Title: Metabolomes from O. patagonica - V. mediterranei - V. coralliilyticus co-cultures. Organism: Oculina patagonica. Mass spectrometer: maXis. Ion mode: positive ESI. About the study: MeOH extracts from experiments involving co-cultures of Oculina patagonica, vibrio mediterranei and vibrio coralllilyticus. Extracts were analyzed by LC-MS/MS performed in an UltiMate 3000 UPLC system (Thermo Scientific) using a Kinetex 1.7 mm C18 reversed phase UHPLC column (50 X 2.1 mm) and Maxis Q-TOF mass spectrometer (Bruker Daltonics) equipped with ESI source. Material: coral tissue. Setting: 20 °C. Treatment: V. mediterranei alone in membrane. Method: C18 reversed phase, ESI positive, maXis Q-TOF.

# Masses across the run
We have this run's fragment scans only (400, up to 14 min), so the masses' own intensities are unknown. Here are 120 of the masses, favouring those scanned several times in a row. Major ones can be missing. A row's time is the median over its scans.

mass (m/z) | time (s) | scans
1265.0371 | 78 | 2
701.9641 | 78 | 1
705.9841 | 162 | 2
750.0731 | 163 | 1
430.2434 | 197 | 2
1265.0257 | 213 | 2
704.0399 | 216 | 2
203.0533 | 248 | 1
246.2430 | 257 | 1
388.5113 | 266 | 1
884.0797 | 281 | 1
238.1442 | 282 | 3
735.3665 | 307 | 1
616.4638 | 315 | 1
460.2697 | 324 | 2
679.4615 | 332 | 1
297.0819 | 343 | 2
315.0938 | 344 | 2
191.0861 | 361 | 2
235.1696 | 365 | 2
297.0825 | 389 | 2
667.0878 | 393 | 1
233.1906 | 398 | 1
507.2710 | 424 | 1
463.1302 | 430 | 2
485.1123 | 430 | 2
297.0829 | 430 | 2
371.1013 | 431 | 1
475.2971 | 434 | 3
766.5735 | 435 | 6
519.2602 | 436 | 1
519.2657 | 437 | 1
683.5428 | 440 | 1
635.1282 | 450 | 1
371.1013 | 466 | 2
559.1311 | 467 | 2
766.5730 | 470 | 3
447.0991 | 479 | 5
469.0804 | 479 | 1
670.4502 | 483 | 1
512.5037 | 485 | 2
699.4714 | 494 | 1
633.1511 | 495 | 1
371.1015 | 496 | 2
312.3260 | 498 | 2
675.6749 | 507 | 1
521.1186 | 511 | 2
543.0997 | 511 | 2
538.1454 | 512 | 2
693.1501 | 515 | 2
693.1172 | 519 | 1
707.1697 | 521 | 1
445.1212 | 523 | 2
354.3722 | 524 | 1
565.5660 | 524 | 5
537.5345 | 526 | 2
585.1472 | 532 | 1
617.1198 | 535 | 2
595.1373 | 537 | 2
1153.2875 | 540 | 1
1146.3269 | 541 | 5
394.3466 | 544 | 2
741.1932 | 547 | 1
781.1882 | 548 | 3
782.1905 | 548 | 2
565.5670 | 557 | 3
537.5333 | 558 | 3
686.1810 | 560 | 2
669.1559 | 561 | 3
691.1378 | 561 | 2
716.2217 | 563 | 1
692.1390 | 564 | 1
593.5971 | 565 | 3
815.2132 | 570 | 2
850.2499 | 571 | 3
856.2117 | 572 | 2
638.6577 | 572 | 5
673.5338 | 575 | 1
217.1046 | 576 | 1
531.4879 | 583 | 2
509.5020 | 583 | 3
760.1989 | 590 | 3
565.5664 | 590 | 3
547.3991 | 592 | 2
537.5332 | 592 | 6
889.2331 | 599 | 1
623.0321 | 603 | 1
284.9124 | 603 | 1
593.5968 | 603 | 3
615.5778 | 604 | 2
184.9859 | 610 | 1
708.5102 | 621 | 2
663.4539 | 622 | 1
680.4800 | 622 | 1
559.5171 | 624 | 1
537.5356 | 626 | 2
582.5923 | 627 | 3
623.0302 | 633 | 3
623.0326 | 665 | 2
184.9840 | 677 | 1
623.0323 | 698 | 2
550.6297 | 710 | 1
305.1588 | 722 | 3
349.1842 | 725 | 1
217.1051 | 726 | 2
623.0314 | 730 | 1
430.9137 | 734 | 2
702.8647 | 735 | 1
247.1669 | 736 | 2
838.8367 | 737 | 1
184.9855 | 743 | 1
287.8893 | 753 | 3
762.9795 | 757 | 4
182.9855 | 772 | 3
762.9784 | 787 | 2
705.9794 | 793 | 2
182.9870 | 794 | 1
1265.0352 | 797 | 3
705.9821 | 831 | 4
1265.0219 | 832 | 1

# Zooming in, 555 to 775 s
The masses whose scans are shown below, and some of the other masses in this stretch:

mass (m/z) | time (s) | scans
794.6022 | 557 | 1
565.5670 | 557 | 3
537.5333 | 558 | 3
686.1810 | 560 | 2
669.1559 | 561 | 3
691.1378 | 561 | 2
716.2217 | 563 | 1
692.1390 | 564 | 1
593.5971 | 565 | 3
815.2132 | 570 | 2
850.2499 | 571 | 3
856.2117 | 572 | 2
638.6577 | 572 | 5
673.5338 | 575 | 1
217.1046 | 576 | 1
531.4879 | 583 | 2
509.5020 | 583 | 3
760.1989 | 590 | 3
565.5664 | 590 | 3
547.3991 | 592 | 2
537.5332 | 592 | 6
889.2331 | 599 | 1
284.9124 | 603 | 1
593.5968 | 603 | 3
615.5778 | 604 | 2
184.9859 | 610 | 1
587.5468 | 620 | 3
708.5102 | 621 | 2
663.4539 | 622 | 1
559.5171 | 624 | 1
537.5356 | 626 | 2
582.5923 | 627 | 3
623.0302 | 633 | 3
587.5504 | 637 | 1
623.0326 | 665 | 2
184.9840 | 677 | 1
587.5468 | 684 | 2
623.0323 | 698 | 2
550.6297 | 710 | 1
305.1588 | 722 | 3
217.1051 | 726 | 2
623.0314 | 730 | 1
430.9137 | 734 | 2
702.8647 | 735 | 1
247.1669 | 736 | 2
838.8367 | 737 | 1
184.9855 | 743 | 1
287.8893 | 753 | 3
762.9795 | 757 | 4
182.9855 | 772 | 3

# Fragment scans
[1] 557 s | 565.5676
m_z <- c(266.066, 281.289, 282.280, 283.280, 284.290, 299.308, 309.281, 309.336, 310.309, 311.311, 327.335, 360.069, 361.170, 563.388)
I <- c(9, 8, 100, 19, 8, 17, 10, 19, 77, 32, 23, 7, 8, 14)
Tentative composition C36H73N2O2+.
Chance of each structure for C36H72N2O2 [M+H]+: N-[2-(hexadecanoylamino)ethyl]octadecanamide, CCCCCCCCCCCCCCCCCC(=O)NCCNC(=O)CCCCCCCCCCCCCCC: 16%; N-[4-(hexadecanoylamino)butyl]hexadecanamide, CCCCCCCCCCCCCCCC(=O)NCCCCNC(=O)CCCCCCCCCCCCCCC: 8%; none of these: 76%
Assigned peaks: 327.335 C20H43N2O+; 310.309 C20H40NO+; 309.281 C20H37O2+; 299.308 C18H39N2O+; 282.280 C18H36NO+

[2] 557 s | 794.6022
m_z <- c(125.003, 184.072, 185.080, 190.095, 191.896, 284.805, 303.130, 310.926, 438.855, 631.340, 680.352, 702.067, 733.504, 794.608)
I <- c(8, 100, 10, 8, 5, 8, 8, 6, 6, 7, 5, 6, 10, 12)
Level 3: PC O-38:5 | C46H84NO7P | [M+H]+. Sum composition; the individual chains are not resolved.
Assigned peaks: 794.608 C46H85NO7P+ precursor; 185.080 C9H13O4+

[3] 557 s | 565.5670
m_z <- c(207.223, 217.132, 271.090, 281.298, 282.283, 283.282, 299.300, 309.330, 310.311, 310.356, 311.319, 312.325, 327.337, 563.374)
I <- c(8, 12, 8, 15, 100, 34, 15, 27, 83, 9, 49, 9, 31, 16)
The ion is C36H73N2O2+. Much of the strong signal is not assigned to this ion.

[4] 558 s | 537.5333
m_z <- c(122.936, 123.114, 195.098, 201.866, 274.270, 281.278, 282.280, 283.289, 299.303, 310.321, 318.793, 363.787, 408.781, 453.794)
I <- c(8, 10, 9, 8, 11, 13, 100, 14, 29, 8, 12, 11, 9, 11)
Tentative composition C34H69N2O2+.
Chance of each structure for C34H68N2O2 [M+H]+: N-[2-(hexadecanoylamino)ethyl]hexadecanamide, CCCCCCCCCCCCCCCC(=O)NCCNC(=O)CCCCCCCCCCCCCCC: 38%; 2-hexyl-N-[2-(2-hexyldecanoylamino)ethyl]decanamide, CCCCCCCCC(CCCCCC)C(=O)NCCNC(=O)C(CCCCCC)CCCCCCCC: 4%; none of these: 58%
Assigned peaks: 282.280 C18H36NO+

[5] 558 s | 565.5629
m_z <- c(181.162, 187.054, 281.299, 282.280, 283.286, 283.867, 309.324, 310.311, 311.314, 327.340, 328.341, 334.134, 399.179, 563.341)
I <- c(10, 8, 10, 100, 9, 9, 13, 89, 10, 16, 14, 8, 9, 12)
[M+H]+ of C36H72N2O2; a weak lead is N-[2-(hexadecanoylamino)ethyl]octadecanamide, CCCCCCCCCCCCCCCCCC(=O)NCCNC(=O)CCCCCCCCCCCCCCC or something close to it. A better scan would help confirm this.
Assigned peaks: 327.340 C20H43N2O+; 310.311 C20H40NO+; 309.324 C20H41N2+; 282.280 C18H36NO+

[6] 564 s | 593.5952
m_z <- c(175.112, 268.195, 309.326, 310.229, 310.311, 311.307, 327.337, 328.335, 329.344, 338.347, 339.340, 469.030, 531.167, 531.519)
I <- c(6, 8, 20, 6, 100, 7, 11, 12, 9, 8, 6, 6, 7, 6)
[M+H]+ of C38H76N2O2; probably CCCCCCCCCCCCCCCCCC(=O)NCCNC(=O)CCCCCCCCCCCCCCCCC or a near isomer. Class: Fatty Acyls.
Assigned peaks: 339.340 C21H43N2O+; 329.344 C21H45O2+; 327.337 C20H43N2O+; 311.307 C19H39N2O+; 310.311 C20H40NO+; 309.326 C20H41N2+; 175.112 C12H15O+

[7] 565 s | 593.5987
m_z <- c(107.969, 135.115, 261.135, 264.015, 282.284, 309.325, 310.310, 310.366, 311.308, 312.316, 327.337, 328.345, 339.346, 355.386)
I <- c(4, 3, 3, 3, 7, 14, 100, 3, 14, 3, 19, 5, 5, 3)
[M+H]+ of C38H76N2O2; probably CCCCCCCCCCCCCCCCCC(=O)NCCNC(=O)CCCCCCCCCCCCCCCCC or a near isomer. Class: Fatty Acyls.
Assigned peaks: 327.337 C20H43N2O+; 311.308 C19H39N2O+; 310.310 C20H40NO+; 309.325 C20H41N2+

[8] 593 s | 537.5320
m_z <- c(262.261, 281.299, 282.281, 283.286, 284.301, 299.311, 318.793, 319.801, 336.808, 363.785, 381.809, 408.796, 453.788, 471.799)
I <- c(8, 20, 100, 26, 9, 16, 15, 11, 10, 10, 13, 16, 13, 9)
Tentative composition C34H69N2O2+. This spectrum alone may not be enough to confirm it.

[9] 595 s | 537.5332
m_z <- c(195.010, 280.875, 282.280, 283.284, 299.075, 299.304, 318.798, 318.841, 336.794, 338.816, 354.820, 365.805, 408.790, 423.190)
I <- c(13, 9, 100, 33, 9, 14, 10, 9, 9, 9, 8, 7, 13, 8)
Tentative composition C34H69N2O2+.
Chance of each structure for C34H68N2O2 [M+H]+: N-[2-(hexadecanoylamino)ethyl]hexadecanamide, CCCCCCCCCCCCCCCC(=O)NCCNC(=O)CCCCCCCCCCCCCCC: 38%; none of these: 62%
Assigned peaks: 299.304 C18H39N2O+; 282.280 C18H36NO+

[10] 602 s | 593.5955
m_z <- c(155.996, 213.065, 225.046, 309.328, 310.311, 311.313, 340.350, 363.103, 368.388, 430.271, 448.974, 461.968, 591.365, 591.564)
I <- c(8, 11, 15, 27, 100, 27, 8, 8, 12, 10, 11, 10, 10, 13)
Tentative composition C38H77N2O2+.
Chance of each structure for C38H76N2O2 [M+H]+: CCCCCCCCCCCCCCCCCC(=O)NCCNC(=O)CCCCCCCCCCCCCCCCC: 41%; CC(C)CCCCCCCCCCCCCCC(=O)NCCNC(=O)CCCCCCCCCCCCCCC(C)C: 10%; none of these: 49%
Assigned peaks: 368.388 C24H50NO+; 310.311 C20H40NO+; 309.328 C20H41N2+

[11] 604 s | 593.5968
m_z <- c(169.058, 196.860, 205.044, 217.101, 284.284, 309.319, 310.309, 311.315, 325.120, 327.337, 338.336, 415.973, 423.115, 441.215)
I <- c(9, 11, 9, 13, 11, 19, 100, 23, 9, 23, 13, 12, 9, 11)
Tentative composition C38H77N2O2+. Class: Fatty Acyls.
Chance of each structure for C38H76N2O2 [M+H]+: CCCCCCCCCCCCCCCCCC(=O)NCCNC(=O)CCCCCCCCCCCCCCCCC: 38%; none of these: 62%
Assigned peaks: 327.337 C20H43N2O+; 310.309 C20H40NO+

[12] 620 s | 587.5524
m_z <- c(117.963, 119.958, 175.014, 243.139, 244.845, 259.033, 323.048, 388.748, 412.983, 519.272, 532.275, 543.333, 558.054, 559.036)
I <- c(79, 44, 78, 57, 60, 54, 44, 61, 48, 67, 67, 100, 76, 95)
Tentative composition C36H72N2NaO2+. Another ion of the same compound would help confirm this. Much of the strong signal is not assigned to this ion.

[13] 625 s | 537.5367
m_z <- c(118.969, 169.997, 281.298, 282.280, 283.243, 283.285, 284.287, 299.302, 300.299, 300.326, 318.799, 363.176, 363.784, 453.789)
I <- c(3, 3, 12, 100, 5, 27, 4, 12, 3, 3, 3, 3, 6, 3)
[M+H]+ of C34H68N2O2; a weak lead is N-[2-(hexadecanoylamino)ethyl]hexadecanamide, CCCCCCCCCCCCCCCC(=O)NCCNC(=O)CCCCCCCCCCCCCCC or something close to it. Class: Fatty Acyls.
Assigned peaks: 283.243 C21H31+; 282.280 C18H36NO+

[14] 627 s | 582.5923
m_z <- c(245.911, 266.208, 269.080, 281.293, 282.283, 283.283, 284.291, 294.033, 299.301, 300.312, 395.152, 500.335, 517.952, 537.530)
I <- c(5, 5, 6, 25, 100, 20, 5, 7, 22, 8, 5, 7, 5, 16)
Tentative composition C36H76N3O2+. A better scan would help confirm this. Much of the strong signal is not assigned to this ion.

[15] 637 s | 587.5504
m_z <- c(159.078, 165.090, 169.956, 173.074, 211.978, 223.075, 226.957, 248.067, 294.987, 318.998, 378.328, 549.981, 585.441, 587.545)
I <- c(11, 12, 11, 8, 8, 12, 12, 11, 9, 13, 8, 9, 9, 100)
Tentative composition C36H72N2NaO2+. Another ion of the same compound would help confirm this.

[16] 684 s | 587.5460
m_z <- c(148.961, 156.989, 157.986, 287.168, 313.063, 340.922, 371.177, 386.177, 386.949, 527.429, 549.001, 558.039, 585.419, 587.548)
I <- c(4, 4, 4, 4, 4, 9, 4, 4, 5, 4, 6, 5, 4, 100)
The ion is C36H72N2NaO2+. Another ion of the same compound would help confirm this.

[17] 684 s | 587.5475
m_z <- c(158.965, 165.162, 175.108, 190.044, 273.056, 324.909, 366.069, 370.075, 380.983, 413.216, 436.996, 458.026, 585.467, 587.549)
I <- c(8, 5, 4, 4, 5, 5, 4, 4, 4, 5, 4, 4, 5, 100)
Tentative composition C36H72N2NaO2+. Another ion of the same compound would help confirm this.

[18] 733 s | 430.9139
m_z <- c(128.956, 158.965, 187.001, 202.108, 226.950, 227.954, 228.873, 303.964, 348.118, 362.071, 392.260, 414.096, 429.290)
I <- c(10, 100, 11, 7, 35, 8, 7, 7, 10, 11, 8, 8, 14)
Reads as salt cluster ion. A better scan would help confirm this.

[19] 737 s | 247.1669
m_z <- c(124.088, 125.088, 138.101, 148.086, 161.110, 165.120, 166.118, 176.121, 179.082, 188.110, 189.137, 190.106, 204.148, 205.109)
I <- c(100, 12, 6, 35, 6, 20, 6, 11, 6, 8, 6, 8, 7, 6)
The ion is C12H19N6+. A better scan would help confirm this.
Assigned peaks: 148.086 C8H10N3+ (loss of C4H9N3); 124.088 C6H10N3+

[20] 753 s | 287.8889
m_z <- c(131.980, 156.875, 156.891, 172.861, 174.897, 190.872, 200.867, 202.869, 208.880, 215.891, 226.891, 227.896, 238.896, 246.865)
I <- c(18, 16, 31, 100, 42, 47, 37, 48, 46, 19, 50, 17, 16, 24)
Tentative composition C4H5Cl2KNO5S+. A better scan would help confirm this.

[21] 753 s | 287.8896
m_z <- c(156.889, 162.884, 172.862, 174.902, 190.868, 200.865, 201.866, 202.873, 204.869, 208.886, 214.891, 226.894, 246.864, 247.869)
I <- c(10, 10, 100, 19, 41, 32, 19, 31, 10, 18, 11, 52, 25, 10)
Tentative composition C4H5Cl2KNO5S+.
Assigned peaks: 246.864 C2H2Cl2KO5S+ (loss of C2H3N); 214.891 C2H2Cl2KO5+ (loss of C2H3NS); 202.873 CH2Cl2KO3S+ (loss of C3H3NO2); 172.862 Cl2KO2S+

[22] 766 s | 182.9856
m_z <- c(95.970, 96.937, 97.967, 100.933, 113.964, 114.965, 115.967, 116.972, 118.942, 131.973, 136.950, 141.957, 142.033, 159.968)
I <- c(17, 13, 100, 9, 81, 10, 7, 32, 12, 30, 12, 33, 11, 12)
Reads as inorganic or metal-containing ion.

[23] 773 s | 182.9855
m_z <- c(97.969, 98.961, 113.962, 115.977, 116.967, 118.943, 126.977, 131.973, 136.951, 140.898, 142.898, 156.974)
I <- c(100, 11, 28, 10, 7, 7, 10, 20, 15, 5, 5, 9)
Reads as inorganic or metal-containing ion.

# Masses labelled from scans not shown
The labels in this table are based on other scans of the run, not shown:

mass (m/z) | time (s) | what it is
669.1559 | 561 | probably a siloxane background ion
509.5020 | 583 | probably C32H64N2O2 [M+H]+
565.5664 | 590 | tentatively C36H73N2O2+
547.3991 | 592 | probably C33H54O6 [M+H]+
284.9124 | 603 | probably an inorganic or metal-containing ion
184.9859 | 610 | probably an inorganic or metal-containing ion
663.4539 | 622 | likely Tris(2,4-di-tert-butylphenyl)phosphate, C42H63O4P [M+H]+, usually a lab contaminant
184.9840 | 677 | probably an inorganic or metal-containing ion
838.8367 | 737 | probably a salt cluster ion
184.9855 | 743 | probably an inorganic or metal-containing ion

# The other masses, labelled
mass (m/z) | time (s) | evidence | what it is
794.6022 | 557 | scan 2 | PC O-38:5, C46H84NO7P [M+H]+
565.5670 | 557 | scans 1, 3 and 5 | tentatively N-[2-(hexadecanoylamino)ethyl]octadecanamide or an isomer, C36H72N2O2 [M+H]+, usually a lab contaminant
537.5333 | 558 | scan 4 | tentatively C34H69N2O2+
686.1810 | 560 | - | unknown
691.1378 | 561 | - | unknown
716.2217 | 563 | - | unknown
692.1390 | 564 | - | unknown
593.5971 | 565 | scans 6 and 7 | likely CCCCCCCCCCCCCCCCCC(=O)NCCNC(=O)CCCCCCCCCCCCCCCCC or an isomer, C38H76N2O2 [M+H]+, usually a lab contaminant
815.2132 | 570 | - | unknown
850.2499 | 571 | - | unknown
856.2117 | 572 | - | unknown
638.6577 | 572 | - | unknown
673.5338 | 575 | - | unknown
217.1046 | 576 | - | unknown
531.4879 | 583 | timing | probably [M+Na]+ of the molecule that gives 509.5020 (C32H64N2O2)
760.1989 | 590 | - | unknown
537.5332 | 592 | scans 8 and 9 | tentatively C34H69N2O2+
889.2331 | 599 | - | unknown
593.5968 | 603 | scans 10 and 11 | tentatively C38H77N2O2+
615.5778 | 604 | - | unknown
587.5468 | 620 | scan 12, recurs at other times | tentatively C36H72N2NaO2+ (the spectrum may be mixed) (perhaps background, or a peak's tail)
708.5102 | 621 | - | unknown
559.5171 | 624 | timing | probably [M+Na]+ of the molecule that gives 537.5356 (tentatively N-[2-(hexadecanoylamino)ethyl]hexadecanamide or an isomer), usually a lab contaminant
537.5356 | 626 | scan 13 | tentatively N-[2-(hexadecanoylamino)ethyl]hexadecanamide or an isomer, C34H68N2O2 [M+H]+, usually a lab contaminant
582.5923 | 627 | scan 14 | tentatively C36H76N3O2+ (the spectrum may be mixed)
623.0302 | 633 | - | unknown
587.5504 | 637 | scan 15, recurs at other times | tentatively C36H72N2NaO2+ (perhaps background, or a peak's tail)
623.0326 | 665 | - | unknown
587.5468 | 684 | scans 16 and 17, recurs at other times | probably C36H72N2NaO2+ (perhaps background, or a peak's tail)
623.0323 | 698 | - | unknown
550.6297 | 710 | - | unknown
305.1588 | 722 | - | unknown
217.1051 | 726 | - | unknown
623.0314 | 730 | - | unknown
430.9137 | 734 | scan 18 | probably a salt cluster ion
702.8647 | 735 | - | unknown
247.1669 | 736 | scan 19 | probably C12H19N6+
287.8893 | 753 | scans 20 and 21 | tentatively C4H5Cl2KNO5S+
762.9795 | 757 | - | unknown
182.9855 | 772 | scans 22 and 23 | probably an inorganic or metal-containing ion

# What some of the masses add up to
- At 583 s, 2 masses probably come from one molecule, C32H64N2O2: 509.5020 [M+H]+ and 531.4879 [M+Na]+.
- At 626 s, 2 masses probably come from one molecule, tentatively N-[2-(hexadecanoylamino)ethyl]hexadecanamide or an isomer (C34H68N2O2), usually a lab contaminant: 537.5356 [M+H]+ and 559.5171 [M+Na]+.